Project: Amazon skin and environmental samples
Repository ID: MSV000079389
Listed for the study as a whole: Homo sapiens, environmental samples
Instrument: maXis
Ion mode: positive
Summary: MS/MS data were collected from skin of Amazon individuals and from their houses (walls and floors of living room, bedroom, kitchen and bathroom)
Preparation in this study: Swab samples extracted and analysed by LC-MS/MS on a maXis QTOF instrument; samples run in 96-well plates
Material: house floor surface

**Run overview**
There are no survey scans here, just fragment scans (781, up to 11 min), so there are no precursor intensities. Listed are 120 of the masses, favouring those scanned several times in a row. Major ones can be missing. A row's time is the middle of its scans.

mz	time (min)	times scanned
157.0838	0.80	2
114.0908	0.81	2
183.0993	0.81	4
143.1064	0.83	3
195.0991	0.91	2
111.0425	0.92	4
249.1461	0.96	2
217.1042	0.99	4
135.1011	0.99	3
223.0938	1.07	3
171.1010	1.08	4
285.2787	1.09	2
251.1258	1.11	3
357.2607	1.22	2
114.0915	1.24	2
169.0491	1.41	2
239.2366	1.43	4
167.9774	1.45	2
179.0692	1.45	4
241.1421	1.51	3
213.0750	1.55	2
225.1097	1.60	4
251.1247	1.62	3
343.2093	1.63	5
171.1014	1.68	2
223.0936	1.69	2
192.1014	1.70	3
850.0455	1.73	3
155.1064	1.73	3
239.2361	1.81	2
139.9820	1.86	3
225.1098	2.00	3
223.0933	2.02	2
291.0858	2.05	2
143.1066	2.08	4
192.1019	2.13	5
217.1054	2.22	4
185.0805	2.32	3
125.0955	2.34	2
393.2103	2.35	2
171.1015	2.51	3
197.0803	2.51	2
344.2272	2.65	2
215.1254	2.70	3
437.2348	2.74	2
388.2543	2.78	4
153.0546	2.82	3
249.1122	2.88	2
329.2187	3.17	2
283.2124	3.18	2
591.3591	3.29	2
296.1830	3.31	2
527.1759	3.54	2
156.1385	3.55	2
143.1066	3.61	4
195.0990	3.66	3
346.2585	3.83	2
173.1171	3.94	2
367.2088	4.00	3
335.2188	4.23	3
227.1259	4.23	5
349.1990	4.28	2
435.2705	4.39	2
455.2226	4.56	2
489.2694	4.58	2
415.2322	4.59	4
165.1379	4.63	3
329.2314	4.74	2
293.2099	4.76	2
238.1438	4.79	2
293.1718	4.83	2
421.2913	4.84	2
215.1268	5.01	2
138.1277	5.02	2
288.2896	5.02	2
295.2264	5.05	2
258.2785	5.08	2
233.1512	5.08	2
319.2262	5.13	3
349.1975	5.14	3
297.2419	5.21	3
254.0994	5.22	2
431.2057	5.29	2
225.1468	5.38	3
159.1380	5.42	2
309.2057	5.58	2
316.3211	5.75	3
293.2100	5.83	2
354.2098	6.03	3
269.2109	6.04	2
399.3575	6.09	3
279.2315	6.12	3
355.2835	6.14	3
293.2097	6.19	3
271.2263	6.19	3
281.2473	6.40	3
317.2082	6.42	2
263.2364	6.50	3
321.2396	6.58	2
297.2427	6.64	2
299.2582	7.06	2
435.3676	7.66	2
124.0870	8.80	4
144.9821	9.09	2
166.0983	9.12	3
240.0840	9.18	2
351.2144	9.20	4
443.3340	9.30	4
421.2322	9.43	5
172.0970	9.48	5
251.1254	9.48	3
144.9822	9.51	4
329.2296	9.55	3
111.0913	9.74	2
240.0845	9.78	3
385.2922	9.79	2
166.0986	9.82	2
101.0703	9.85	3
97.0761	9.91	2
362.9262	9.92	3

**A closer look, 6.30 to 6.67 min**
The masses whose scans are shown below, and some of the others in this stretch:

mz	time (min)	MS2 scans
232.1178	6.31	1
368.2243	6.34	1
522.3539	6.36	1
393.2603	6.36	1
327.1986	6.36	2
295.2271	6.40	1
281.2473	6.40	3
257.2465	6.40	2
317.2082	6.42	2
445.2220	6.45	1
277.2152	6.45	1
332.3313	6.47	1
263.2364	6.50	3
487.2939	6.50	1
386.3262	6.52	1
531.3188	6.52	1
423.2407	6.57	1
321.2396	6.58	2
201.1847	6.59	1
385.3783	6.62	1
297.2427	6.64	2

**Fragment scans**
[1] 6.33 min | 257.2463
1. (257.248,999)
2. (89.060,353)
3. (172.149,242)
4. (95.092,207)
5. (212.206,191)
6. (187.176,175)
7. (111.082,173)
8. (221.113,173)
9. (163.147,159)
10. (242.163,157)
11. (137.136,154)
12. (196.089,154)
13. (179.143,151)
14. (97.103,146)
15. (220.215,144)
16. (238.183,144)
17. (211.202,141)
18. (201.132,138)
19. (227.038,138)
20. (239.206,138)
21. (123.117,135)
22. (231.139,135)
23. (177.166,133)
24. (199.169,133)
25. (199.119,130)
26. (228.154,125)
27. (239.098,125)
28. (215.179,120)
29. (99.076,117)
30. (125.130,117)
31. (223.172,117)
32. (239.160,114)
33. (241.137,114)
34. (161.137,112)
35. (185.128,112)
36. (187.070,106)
Tentative composition C16H33O2+. This scan alone may not settle the call. Some main peaks are unassigned, so the spectrum may be mixed.

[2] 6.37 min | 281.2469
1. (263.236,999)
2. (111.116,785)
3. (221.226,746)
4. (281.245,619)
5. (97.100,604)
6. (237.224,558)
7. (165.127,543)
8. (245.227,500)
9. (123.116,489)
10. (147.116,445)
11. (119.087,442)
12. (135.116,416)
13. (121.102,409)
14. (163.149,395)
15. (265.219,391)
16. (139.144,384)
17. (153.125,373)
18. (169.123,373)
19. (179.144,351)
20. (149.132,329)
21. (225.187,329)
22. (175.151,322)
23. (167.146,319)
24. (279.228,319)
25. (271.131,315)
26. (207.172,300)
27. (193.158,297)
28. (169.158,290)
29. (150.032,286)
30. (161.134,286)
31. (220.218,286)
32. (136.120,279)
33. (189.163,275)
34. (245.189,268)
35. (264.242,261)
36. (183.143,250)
Losses from the precursor: H2O to 263.236, C2H4O2 to 221.226. Formula candidates: C18H33O2+ 0.90. Under C18H33O2+: peaks explained: 263.236 C18H31O+, 245.227 C18H29+, 221.226 C16H29+, 193.158 C13H21O+, 179.144 C12H19O+, 169.158 C11H21O+, 169.123 C10H17O2+, 165.127 C11H17O+, 163.149 C12H19+, 149.132 C11H17+, 147.116 C11H15+, 135.116 C10H15+, 123.116 C9H15+, 121.102 C9H13+, 111.116 C8H15+, 97.100 C7H13+.

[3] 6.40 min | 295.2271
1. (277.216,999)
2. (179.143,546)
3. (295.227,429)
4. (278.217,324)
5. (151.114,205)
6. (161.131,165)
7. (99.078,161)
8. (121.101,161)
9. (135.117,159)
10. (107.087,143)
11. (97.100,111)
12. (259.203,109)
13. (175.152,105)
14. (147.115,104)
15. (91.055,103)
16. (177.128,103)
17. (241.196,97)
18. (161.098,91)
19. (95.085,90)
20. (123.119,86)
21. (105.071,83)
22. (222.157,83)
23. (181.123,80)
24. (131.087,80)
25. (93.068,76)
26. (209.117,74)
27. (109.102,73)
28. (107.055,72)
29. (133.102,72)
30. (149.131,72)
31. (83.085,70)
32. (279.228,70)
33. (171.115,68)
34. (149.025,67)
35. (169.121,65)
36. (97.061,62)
Likely formula C18H30O3 ([M+H]+, ion C18H31O3+). (p = 0.84).
Peak assignments: 83.085 C6H11+ | 91.055 C7H7+ | 95.085 C7H11+ | 97.100 C7H13+ | 121.101 C9H13+ | 133.102 C10H13+ | 135.117 C10H15+ | 177.128 C12H17O+ | 179.143 C12H19O+ | 181.123 C11H17O2+ | 209.117 C12H17O3+ | 241.196 C18H25+ | 277.216 C18H29O2+ | 295.227 C18H31O3+ (precursor)

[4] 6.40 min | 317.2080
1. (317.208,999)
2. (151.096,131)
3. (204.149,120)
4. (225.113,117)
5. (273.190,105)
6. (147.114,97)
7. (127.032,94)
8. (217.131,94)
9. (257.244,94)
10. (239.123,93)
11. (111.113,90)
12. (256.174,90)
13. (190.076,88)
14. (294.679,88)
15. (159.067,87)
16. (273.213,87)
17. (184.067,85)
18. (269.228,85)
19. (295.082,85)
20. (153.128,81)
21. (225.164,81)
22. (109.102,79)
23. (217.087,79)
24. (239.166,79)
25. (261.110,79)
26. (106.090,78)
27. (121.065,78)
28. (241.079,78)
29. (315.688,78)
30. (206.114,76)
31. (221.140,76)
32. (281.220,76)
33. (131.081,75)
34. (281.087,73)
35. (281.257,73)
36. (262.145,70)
Appears at about the same time as scan 3, and together they fit one molecule, C18H30O3, as [M+H]+ there and [M+Na]+ here. That would make the ion C18H30NaO3+.

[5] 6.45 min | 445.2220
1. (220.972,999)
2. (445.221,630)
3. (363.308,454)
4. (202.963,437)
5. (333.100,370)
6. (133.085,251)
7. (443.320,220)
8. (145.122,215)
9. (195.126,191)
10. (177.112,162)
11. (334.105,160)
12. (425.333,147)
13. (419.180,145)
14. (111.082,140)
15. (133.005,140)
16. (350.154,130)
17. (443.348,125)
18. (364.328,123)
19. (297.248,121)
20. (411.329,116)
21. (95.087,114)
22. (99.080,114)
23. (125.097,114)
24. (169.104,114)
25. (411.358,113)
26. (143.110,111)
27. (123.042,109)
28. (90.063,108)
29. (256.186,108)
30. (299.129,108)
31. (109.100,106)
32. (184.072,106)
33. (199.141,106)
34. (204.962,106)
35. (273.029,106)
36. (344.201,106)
[M+Na]+ of C20H38O7S; best candidate, uncertain: Docusate, CCCCC(CC)COC(=O)CC(C(=O)OCC(CC)CCCC)S(=O)(=O)O. (p = 0.56). Likely class: Fatty Acyls.
Peak assignments: 99.080 C6H11O+ | 109.100 C8H13+ | 123.042 C5H8NaO2+ | 125.097 C8H13O+ | 133.085 C6H13O3+ | 145.122 C8H17O2+ | 169.104 C10H17S+ | 177.112 C8H17O4+ | 202.963 C4H4NaO6S+ | 220.972 C4H6NaO7S+ | 299.129 C13H24NaO4S+ | 333.100 C12H22NaO7S+ | 445.221 C20H38NaO7S+ (precursor)
Ranked candidates for C20H38O7S [M+Na]+: Docusate, CCCCC(CC)COC(=O)CC(C(=O)OCC(CC)CCCC)S(=O)(=O)O 56% | other 44%

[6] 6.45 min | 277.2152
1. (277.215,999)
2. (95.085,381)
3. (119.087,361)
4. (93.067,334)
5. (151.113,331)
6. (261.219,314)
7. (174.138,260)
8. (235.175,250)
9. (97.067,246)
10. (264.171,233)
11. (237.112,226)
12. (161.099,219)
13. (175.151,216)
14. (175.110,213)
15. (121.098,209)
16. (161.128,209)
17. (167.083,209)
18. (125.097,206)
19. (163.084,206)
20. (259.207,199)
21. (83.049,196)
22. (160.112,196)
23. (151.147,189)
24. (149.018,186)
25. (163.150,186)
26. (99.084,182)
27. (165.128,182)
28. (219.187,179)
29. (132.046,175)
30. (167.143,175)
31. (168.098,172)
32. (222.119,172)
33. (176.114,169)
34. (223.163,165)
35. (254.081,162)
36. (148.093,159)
Ion formula C18H29O2+; adduct and structure open. This scan alone may not settle the call. Some main peaks are unassigned, so the spectrum may be mixed.

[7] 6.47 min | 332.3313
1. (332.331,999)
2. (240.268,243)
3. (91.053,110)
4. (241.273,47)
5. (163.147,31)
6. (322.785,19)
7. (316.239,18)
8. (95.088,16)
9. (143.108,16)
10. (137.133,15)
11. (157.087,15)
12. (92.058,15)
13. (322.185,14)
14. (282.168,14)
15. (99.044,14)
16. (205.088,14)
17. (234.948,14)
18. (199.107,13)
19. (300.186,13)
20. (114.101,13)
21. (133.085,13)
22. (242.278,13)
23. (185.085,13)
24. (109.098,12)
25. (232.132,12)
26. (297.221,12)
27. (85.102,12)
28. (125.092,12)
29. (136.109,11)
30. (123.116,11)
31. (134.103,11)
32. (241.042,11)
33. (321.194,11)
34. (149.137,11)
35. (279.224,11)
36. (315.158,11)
Tentatively Benzyl-dimethyl-tetradecylammonium, CCCCCCCCCCCCCC[N+](C)(C)Cc1ccccc1 or a related isomer (C23H42N, [M]+). (p = 0.62). Likely class: Benzene and substituted derivatives.
Peak assignments: 85.102 C6H13+ | 91.053 C7H7+ | 137.133 C10H17+ | 240.268 C16H34N+ | 332.331 C23H42N+ (precursor)

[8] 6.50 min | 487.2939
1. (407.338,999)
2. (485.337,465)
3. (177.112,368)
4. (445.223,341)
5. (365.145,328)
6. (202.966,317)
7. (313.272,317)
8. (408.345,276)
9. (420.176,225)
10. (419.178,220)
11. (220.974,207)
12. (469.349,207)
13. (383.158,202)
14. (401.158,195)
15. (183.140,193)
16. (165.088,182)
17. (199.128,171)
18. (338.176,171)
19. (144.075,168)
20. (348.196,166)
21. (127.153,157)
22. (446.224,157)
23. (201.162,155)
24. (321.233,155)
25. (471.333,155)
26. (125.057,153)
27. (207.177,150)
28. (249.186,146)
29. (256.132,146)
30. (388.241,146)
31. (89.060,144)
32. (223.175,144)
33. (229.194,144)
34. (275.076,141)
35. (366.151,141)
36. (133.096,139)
Tentative composition C22H47O9S+. This scan alone may not settle the call. Some main peaks are unassigned, so the spectrum may be mixed.

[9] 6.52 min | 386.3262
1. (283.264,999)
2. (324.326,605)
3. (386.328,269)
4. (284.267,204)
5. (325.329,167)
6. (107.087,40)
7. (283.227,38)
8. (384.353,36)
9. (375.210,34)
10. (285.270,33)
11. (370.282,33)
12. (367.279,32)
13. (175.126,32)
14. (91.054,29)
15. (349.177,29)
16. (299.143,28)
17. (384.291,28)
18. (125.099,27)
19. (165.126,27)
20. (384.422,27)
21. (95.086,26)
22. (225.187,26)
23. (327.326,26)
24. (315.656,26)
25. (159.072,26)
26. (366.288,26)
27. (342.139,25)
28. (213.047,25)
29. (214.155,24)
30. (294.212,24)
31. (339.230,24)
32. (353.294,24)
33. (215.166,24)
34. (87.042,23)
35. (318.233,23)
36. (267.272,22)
Ion formula C22H44NO4+; adduct and structure open. (p = 0.91).
Peak assignments: 283.264 C18H35O2+ | 324.326 C21H42NO+ | 386.328 C22H44NO4+ (precursor)

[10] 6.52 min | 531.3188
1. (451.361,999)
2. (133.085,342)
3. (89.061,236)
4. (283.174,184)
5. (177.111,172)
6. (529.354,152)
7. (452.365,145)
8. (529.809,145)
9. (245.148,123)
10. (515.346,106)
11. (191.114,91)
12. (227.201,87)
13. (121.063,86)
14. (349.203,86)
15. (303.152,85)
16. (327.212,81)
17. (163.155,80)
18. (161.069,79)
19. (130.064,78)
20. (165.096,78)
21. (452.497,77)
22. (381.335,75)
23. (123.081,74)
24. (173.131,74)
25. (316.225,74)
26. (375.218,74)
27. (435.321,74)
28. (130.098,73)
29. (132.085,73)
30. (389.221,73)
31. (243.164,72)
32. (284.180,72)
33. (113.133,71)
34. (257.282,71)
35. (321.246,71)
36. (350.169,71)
Losses from the precursor: SO3 to 451.361. Fragments with one fitting formula: 163.155 C6H19N4O+, 123.081 C8H11O+, 113.133 C8H17+.

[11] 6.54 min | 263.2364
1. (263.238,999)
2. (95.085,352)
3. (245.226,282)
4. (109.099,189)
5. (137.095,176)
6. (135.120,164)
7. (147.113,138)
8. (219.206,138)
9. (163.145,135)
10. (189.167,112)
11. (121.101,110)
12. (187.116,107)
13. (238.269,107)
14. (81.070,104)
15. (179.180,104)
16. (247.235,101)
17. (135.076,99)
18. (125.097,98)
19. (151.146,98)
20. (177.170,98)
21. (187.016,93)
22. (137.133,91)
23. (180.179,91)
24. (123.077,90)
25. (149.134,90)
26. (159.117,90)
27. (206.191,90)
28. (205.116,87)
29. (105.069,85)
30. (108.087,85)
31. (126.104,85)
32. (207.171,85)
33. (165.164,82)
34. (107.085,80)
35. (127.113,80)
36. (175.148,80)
Ion formula C18H31O+; adduct and structure open.

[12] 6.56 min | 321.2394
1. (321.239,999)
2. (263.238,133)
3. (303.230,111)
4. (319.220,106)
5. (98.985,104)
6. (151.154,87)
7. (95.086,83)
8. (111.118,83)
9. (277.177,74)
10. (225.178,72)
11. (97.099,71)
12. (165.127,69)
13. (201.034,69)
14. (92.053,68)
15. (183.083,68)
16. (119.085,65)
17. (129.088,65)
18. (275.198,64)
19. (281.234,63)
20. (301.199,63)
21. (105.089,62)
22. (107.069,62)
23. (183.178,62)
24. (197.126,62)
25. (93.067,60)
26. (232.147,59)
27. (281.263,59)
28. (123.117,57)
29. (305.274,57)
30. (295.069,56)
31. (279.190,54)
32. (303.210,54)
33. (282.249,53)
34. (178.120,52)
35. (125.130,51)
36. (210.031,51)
Tentative composition C18H34NaO3+. The call may need more than this one scan.

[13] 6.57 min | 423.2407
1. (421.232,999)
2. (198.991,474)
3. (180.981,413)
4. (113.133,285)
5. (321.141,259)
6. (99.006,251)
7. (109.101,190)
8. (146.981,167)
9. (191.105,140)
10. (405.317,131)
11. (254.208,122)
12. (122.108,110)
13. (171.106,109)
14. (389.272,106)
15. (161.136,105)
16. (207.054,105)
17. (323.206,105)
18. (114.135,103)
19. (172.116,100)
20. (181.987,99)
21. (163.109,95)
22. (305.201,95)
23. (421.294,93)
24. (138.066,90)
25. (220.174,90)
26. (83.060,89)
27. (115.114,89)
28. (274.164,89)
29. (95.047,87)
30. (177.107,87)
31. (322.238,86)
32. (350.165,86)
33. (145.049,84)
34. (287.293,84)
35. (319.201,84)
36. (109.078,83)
Tentative composition C20H39O7S+.

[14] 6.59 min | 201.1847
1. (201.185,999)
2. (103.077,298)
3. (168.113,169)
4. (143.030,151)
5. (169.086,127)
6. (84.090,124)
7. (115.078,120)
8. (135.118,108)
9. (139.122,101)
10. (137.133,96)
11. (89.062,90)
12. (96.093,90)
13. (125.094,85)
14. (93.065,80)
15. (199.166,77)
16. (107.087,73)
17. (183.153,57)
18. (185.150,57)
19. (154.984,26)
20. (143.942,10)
Likely formula C12H24O2 ([M+H]+, ion C12H25O2+).

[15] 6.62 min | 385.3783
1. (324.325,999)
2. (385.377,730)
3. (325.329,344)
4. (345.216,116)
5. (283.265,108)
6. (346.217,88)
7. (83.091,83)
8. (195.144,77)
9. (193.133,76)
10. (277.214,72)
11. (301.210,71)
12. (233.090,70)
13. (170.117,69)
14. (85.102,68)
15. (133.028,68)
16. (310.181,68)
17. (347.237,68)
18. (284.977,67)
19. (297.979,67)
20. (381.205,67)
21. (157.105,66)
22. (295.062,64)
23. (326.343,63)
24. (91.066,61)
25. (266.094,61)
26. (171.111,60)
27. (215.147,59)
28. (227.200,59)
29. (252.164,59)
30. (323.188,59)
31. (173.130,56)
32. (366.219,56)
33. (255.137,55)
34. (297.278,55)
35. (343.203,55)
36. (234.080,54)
Tentative composition C23H49N2O2+. This scan alone may not settle the call. (p = 0.70).
Peak assignments: 85.102 C6H13+ | 170.117 C9H16NO2+ | 227.200 C14H27O2+ | 283.265 C18H35O2+ | 297.278 C19H37O2+ | 324.325 C21H42NO+ | 326.343 C21H44NO+ | 385.377 C23H49N2O2+ (precursor)
Ranked candidates for C23H48N2O2 [M+H]+: N,N-dimethyl-3-(octadecanoylamino)propan-1-amine oxide, CCCCCCCCCCCCCCCCCC(=O)NCCC[N+](C)(C)[O-] 31% | other 69%

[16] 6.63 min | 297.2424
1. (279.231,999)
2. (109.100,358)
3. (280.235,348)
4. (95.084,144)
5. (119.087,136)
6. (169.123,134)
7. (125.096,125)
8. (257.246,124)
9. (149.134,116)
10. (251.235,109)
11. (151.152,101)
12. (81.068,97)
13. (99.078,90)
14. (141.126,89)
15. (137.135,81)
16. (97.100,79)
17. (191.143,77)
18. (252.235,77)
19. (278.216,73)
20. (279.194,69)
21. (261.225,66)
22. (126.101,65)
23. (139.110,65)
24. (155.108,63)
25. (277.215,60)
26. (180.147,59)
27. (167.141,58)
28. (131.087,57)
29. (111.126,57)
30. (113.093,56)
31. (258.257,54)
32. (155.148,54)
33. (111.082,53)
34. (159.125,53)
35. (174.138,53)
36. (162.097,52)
Ion formula C18H33O3+; adduct and structure open. This scan alone may not settle the call. (p = 0.98).
Peak assignments: 125.096 C8H13O+ | 141.126 C9H17O+ | 169.123 C10H17O2+ | 279.231 C18H31O2+

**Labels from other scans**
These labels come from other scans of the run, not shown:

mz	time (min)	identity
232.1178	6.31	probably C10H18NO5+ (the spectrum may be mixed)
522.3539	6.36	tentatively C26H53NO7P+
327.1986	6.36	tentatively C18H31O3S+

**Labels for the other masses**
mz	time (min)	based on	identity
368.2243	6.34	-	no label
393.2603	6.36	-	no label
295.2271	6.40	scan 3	probably C18H30O3 [M+H]+
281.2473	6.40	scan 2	no label
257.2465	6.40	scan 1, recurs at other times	tentatively C16H33O2+ (the spectrum may be mixed) (perhaps background, or a peak's tail)
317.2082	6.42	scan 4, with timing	probably [M+Na]+ of the molecule that gives 295.2271 (C18H30O3)
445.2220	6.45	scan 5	tentatively Docusate, C20H38O7S [M+Na]+, usually a lab contaminant
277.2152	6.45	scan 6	probably C18H29O2+ (the spectrum may be mixed)
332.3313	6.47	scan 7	tentatively Benzyl-dimethyl-tetradecylammonium or an isomer, C23H42N [M]+, usually a lab contaminant
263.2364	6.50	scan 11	probably C18H31O+
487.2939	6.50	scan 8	tentatively C22H47O9S+ (the spectrum may be mixed)
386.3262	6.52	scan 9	C22H44NO4+
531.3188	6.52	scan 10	no label
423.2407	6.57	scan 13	tentatively C20H39O7S+
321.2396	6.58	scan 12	tentatively C18H34NaO3+
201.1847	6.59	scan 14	probably C12H24O2 [M+H]+
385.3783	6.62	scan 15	tentatively C23H49N2O2+
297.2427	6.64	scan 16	probably C18H33O3+

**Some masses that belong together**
- At 6.40 min, 2 masses probably come from one molecule, C18H30O3: 295.2271 [M+H]+ and 317.2082 [M+Na]+.